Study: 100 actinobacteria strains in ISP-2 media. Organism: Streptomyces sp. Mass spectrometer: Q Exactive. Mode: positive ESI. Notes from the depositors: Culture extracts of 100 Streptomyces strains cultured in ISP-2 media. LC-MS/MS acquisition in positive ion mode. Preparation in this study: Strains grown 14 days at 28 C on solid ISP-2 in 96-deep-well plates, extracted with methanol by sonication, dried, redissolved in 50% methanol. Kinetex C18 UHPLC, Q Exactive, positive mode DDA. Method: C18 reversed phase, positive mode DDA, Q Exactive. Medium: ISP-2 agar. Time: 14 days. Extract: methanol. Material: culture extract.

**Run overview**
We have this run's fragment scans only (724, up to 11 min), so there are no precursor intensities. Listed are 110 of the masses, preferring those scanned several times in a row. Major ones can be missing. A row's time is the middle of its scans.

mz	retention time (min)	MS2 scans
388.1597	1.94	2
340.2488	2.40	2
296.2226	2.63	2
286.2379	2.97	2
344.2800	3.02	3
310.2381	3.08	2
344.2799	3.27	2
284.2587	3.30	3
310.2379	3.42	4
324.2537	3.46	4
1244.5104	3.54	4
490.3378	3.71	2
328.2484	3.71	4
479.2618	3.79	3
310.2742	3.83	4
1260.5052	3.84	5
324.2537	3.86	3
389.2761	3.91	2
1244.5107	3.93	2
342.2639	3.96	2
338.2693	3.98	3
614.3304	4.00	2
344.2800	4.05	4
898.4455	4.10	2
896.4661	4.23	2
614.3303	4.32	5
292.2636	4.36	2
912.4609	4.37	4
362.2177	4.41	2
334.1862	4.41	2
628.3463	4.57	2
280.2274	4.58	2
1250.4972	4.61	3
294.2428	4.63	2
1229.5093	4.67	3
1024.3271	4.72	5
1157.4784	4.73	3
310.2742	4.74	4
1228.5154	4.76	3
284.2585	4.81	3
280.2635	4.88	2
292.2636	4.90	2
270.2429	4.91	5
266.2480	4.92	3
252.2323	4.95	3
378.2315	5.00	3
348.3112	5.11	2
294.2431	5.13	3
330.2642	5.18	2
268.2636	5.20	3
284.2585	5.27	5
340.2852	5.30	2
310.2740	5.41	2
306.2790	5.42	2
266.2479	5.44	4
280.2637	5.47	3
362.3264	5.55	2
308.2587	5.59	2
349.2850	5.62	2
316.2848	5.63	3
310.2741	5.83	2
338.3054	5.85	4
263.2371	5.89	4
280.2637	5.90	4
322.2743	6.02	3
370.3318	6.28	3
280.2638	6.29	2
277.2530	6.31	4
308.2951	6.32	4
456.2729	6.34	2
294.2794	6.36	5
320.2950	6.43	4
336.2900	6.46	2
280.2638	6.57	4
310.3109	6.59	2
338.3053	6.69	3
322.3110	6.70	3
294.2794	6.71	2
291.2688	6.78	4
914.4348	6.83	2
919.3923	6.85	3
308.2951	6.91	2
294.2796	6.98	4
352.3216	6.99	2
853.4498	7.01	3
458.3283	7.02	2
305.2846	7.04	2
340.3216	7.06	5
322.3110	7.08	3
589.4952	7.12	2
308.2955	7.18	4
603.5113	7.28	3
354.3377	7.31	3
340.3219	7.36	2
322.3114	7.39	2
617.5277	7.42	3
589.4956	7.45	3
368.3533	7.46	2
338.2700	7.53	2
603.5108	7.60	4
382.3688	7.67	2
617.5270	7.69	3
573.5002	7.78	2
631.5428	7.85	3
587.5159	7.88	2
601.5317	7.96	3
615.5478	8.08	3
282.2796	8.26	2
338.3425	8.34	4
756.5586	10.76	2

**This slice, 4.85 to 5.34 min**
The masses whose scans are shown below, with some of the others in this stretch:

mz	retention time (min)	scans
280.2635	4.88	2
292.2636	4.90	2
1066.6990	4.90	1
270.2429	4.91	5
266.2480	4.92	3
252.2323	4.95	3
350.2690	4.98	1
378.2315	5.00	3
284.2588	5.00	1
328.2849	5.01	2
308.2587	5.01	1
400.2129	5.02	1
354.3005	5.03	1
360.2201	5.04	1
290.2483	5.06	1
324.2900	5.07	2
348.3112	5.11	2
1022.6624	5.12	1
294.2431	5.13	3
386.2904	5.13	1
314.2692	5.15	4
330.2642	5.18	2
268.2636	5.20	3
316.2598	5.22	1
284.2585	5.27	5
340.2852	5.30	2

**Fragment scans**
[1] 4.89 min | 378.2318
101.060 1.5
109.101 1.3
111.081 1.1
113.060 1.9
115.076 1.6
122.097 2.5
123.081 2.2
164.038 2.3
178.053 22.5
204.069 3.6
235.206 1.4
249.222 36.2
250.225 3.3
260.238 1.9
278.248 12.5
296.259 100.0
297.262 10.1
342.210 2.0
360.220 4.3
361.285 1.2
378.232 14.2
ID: Tentative composition C18H36NO5S+.
Peak formulas, by exact mass: 378.232: C18H36NO5S+ (precursor); 360.220: C18H34NO4S+ loss of H2O; 296.259: C18H34NO2+ loss of H2O3S; 278.248: C18H32NO+; 249.222: C17H29O+; 178.053: C6H12NO3S+

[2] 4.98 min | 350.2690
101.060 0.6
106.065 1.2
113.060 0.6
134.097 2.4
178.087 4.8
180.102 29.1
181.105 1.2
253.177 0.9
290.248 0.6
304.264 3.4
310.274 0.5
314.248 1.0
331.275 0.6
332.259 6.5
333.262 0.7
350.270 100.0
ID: Composition C21H36NO3+; not identified further.
Possible structures for C21H35NO3 [M+H]+ (probability): Neovasipyridone B, CCC(=O)C1=CN(CCC(C)C)C(C(C)=CC(C)CC)C(C)(O)C1=O: 36%; 2-(dodecylamino)-3-(4-hydroxyphenyl)propanoic acid, CCCCCCCCCCCCNC(Cc1ccc(O)cc1)C(=O)O: 5%; CCCCCC(O)C=CC1C2CC(CN2)C1CC=CCCCC(=O)O: 4%; none of these: 55%
Peak formulas, by exact mass: 350.270: C21H36NO3+ (precursor); 332.259: C21H34NO2+ loss of H2O; 304.264: C20H34NO+ loss of CH2O2; 180.102: C10H14NO2+; 178.087: C10H12NO2+; 134.097: C9H12N+; 106.065: C7H8N+

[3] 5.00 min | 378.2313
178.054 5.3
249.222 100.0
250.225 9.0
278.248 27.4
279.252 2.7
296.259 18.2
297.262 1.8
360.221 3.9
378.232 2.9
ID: Tentative composition C18H36NO5S+.
Peak formulas, by exact mass: 378.232: C18H36NO5S+ (precursor); 296.259: C18H34NO2+ loss of H2O3S; 278.248: C18H32NO+; 249.222: C17H29O+; 178.054: C6H12NO3S+

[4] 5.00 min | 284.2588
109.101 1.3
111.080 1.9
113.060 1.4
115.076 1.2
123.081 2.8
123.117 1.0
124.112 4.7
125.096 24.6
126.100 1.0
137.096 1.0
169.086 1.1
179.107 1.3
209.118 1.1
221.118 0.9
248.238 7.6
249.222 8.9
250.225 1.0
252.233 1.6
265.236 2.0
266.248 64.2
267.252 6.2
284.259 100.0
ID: Likely formula C17H33NO2 ([M+H]+, ion C17H34NO2+).
Possible structures for C17H33NO2 [M+H]+ (probability): Streptoaminal-8n, CCCCCCCCC1CC(O)CC2(CCCCN2)O1: 10%; none of these: 90%
Peak formulas, by exact mass: 284.259: C17H34NO2+ (precursor); 266.248: C17H32NO+ loss of H2O; 249.222: C17H29O+ loss of H2O + NH3; 248.238: C17H30N+ loss of 2 H2O; 125.096: C8H13O+; 124.112: C8H14N+; 123.081: C8H11O+

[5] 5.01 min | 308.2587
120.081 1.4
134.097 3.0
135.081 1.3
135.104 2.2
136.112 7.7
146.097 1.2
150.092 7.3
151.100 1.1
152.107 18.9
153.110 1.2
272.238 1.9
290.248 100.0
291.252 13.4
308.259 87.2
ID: Likely formula C19H33NO2 ([M+H]+, ion C19H34NO2+).
Peak formulas, by exact mass: 308.259: C19H34NO2+ (precursor); 290.248: C19H32NO+ loss of H2O; 152.107: C9H14NO+; 150.092: C9H12NO+; 136.112: C9H14N+

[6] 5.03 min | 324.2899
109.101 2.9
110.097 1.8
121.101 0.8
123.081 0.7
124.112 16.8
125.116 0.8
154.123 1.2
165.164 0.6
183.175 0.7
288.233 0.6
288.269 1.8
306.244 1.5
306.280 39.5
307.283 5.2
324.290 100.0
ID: Composition C20H38NO2+; not identified further.
Peak formulas, by exact mass: 324.290: C20H38NO2+ (precursor); 306.280: C20H36NO+ loss of H2O; 288.269: C20H34N+ loss of 2 H2O; 124.112: C8H14N+; 110.097: C7H12N+; 109.101: C8H13+

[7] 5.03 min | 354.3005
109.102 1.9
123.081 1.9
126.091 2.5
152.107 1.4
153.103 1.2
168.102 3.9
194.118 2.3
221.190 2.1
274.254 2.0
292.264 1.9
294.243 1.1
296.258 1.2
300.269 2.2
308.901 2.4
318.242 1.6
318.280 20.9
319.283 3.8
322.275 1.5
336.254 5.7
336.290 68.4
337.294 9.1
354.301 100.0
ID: Likely formula C21H39NO3 ([M+H]+, ion C21H40NO3+).
Peak formulas, by exact mass: 354.301: C21H40NO3+ (precursor); 336.290: C21H38NO2+ loss of H2O; 318.280: C21H36NO+ loss of 2 H2O; 168.102: C9H14NO2+

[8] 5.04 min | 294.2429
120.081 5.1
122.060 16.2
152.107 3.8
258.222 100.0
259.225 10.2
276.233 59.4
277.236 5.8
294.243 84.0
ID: Composition C18H32NO2+; not identified further.
Peak formulas, by exact mass: 294.243: C18H32NO2+ (precursor); 276.233: C18H30NO+ loss of H2O; 258.222: C18H28N+ loss of 2 H2O; 122.060: C7H8NO+; 120.081: C8H10N+

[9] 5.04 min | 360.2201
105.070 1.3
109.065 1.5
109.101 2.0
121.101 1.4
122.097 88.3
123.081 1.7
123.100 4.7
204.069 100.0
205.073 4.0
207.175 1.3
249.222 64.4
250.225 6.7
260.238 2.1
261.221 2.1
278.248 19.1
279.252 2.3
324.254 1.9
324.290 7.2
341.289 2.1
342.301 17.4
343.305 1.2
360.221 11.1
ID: Formula candidates: C18H34NO4S+ 0.54. Top candidate: [M+H]+ of C18H33NO4S. If C18H34NO4S+: fragments: 278.248 C18H32NO+, 249.222 C17H29O+, 204.069 C8H14NO3S+, 122.097 C8H12N+.

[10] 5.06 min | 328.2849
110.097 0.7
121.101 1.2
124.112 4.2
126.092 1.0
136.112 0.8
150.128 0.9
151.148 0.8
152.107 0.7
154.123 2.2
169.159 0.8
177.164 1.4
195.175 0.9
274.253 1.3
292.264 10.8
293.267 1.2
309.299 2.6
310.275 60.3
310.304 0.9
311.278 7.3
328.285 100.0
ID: Likely formula C19H37NO3 ([M+H]+, ion C19H38NO3+).
Peak formulas, by exact mass: 328.285: C19H38NO3+ (precursor); 310.275: C19H36NO2+ loss of H2O; 292.264: C19H34NO+ loss of 2 H2O; 124.112: C8H14N+

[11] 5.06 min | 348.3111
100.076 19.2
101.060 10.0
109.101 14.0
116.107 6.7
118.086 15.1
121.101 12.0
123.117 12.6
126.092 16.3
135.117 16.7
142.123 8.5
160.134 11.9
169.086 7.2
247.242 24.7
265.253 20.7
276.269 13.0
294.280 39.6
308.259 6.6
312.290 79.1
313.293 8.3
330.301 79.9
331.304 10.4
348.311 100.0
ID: Likely formula C19H41NO4 ([M+H]+, ion C19H42NO4+).
Peak formulas, by exact mass: 348.311: C19H42NO4+ (precursor); 330.301: C19H40NO3+ loss of H2O; 312.290: C19H38NO2+ loss of 2 H2O; 294.280: C19H36NO+ loss of 3 H2O; 276.269: C19H34N+; 265.253: C18H33O+; 247.242: C18H31+; 160.134: C8H18NO2+; 142.123: C8H16NO+; 135.117: C10H15+; 126.092: C7H12NO+; 123.117: C9H15+; 121.101: C9H13+; 118.086: C5H12NO2+; 116.107: C6H14NO+; 109.101: C8H13+; 101.060: C5H9O2+; 100.076: C5H10NO+

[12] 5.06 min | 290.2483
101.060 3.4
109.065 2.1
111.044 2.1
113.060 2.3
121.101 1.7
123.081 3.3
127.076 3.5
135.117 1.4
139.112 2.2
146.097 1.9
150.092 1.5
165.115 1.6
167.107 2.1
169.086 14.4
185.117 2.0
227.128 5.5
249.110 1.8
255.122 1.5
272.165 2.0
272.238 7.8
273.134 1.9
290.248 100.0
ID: Tentative composition C19H32NO+. Another ion of the same compound would help confirm this.

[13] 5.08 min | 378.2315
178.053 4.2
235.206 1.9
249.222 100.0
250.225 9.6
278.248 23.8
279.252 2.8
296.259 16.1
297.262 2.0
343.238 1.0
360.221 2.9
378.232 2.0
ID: Tentative composition C18H36NO5S+.
Peak formulas, by exact mass: 378.232: C18H36NO5S+ (precursor); 296.259: C18H34NO2+ loss of H2O3S; 278.248: C18H32NO+; 249.222: C17H29O+; 178.053: C6H12NO3S+

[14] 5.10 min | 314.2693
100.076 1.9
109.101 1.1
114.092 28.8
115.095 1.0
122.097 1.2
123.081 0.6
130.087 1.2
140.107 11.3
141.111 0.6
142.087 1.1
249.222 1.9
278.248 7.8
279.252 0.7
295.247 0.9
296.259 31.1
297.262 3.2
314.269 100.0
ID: Likely formula C18H35NO3 ([M+H]+, ion C18H36NO3+).
Peak formulas, by exact mass: 314.269: C18H36NO3+ (precursor); 296.259: C18H34NO2+ loss of H2O; 278.248: C18H32NO+ loss of 2 H2O; 249.222: C17H29O+; 140.107: C8H14NO+; 114.092: C6H12NO+; 100.076: C5H10NO+

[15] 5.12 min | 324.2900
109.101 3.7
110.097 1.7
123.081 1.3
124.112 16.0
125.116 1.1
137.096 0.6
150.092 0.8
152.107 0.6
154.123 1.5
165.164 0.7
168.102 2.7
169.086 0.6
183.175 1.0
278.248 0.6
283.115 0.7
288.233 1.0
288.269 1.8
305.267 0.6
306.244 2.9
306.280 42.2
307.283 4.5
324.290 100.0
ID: Composition C20H38NO2+; not identified further.
Peak formulas, by exact mass: 324.290: C20H38NO2+ (precursor); 306.280: C20H36NO+ loss of H2O; 288.269: C20H34N+ loss of 2 H2O; 168.102: C9H14NO2+; 124.112: C8H14N+; 110.097: C7H12N+; 109.101: C8H13+

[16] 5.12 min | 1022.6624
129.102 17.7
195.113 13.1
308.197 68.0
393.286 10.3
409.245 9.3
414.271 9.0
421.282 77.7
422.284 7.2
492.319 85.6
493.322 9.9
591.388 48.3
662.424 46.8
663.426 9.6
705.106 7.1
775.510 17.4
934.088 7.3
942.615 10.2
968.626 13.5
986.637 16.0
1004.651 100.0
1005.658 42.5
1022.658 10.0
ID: Tentative composition C54H88N9O10+. Another ion of the same compound would help confirm this.
Peak formulas, by exact mass: 1022.658: C54H88N9O10+ (precursor); 1005.658: C54H87N9O9+•; 1004.651: C54H86N9O9+ loss of H2O; 968.626: C51H84N8O10+•; 942.615: C52H80N9O7+; 308.197: C16H26N3O3+; 195.113: C10H15N2O2+; 129.102: C6H13N2O+

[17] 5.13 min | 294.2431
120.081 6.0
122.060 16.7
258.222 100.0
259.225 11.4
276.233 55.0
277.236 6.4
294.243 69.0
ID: Composition C18H32NO2+; not identified further.
Peak formulas, by exact mass: 294.243: C18H32NO2+ (precursor); 276.233: C18H30NO+ loss of H2O; 258.222: C18H28N+ loss of 2 H2O; 122.060: C7H8NO+; 120.081: C8H10N+

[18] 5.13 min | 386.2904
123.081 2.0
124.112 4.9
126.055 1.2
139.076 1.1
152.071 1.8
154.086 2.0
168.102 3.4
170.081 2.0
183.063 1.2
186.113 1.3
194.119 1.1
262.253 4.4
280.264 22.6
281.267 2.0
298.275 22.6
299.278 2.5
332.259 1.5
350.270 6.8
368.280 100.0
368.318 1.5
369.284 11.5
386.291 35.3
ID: Likely formula C21H39NO5 ([M+H]+, ion C21H40NO5+).
Peak formulas, by exact mass: 386.291: C21H40NO5+ (precursor); 368.280: C21H38NO4+ loss of H2O; 350.270: C21H36NO3+ loss of 2 H2O; 298.275: C18H36NO2+ loss of C3H4O3; 280.264: C18H34NO+; 262.253: C18H32N+; 124.112: C8H14N+

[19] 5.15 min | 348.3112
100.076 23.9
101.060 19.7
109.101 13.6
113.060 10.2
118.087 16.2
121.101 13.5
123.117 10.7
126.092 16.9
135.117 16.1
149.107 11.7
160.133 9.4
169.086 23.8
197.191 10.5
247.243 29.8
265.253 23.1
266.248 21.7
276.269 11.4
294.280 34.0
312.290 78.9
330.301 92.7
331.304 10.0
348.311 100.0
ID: Likely formula C19H41NO4 ([M+H]+, ion C19H42NO4+).
Peak formulas, by exact mass: 348.311: C19H42NO4+ (precursor); 330.301: C19H40NO3+ loss of H2O; 312.290: C19H38NO2+ loss of 2 H2O; 294.280: C19H36NO+ loss of 3 H2O; 276.269: C19H34N+; 266.248: C17H32NO+; 265.253: C18H33O+; 247.243: C18H31+; 160.133: C8H18NO2+; 135.117: C10H15+; 126.092: C7H12NO+; 123.117: C9H15+; 121.101: C9H13+; 118.087: C5H12NO2+; 113.060: C6H9O2+; 109.101: C8H13+; 101.060: C5H9O2+; 100.076: C5H10NO+

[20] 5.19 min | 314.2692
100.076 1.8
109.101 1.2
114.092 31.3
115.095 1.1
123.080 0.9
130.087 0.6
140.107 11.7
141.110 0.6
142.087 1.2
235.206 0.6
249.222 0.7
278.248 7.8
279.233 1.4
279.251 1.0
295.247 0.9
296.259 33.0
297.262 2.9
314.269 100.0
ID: [M+H]+ of C18H35NO3; a weak lead is Prosopinine, CCC(=O)CCCCCCCCCC1CCC(O)C(CO)N1 or something close to it.
Possible structures for C18H35NO3 [M+H]+ (probability): Prosopinine, CCC(=O)CCCCCCCCCC1CCC(O)C(CO)N1: 10%; none of these: 90%
Peak formulas, by exact mass: 314.269: C18H36NO3+ (precursor); 296.259: C18H34NO2+ loss of H2O; 279.233: C18H31O2+ loss of H2O + NH3; 278.248: C18H32NO+ loss of 2 H2O; 140.107: C8H14NO+; 114.092: C6H12NO+; 100.076: C5H10NO+

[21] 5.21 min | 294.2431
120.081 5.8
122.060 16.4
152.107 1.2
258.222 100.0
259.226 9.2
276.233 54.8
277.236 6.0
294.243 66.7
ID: Composition C18H32NO2+; not identified further.
Peak formulas, by exact mass: 294.243: C18H32NO2+ (precursor); 276.233: C18H30NO+ loss of H2O; 258.222: C18H28N+ loss of 2 H2O; 122.060: C7H8NO+; 120.081: C8H10N+

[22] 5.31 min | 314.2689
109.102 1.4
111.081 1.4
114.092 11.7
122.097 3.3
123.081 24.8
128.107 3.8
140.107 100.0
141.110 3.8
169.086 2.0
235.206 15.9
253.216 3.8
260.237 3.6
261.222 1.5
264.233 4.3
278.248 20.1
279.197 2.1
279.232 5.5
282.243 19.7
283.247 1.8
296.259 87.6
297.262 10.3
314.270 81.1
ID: [M+H]+ of C18H35NO3; a weak lead is Prosopinine, CCC(=O)CCCCCCCCCC1CCC(O)C(CO)N1 or something close to it.
Possible structures for C18H35NO3 [M+H]+ (probability): Prosopinine, CCC(=O)CCCCCCCCCC1CCC(O)C(CO)N1: 10%; none of these: 90%
Peak formulas, by exact mass: 314.270: C18H36NO3+ (precursor); 296.259: C18H34NO2+ loss of H2O; 282.243: C17H32NO2+ loss of CH4O; 279.232: C18H31O2+ loss of H2O + NH3; 278.248: C18H32NO+ loss of 2 H2O; 264.233: C17H30NO+; 235.206: C16H27O+; 140.107: C8H14NO+; 123.081: C8H11O+; 114.092: C6H12NO+

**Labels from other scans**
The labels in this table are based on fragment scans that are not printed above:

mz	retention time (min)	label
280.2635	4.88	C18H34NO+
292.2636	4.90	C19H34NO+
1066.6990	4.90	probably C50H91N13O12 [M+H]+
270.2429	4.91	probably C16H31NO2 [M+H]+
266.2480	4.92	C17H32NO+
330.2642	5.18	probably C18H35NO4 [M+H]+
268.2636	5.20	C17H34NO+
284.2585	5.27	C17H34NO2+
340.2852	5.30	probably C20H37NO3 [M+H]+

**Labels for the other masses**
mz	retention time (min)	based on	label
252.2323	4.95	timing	probably [M+H-H2O]+ of the molecule that gives 270.2429 (C16H31NO2)
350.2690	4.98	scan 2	C21H36NO3+
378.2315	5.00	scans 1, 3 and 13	tentatively C18H36NO5S+
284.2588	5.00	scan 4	probably C17H33NO2 [M+H]+
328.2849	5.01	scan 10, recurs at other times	probably C19H37NO3 [M+H]+ (perhaps background, or a peak's tail)
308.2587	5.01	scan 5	probably C19H33NO2 [M+H]+
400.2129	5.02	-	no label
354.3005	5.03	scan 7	probably C21H39NO3 [M+H]+
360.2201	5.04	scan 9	no label
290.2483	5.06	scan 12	tentatively C19H32NO+
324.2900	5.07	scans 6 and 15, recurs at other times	C20H38NO2+ (perhaps background, or a peak's tail)
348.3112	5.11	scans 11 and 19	probably C19H41NO4 [M+H]+
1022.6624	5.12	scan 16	tentatively C54H88N9O10+
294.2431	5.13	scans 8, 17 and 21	C18H32NO2+
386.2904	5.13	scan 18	probably C21H39NO5 [M+H]+
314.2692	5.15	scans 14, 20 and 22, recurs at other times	tentatively Prosopinine or an isomer, C18H35NO3 [M+H]+ (perhaps background, or a peak's tail)
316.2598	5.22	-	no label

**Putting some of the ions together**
- At 4.91 min, 2 masses probably come from one molecule, C16H31NO2: 270.2429 [M+H]+ and 252.2323 [M+H-H2O]+.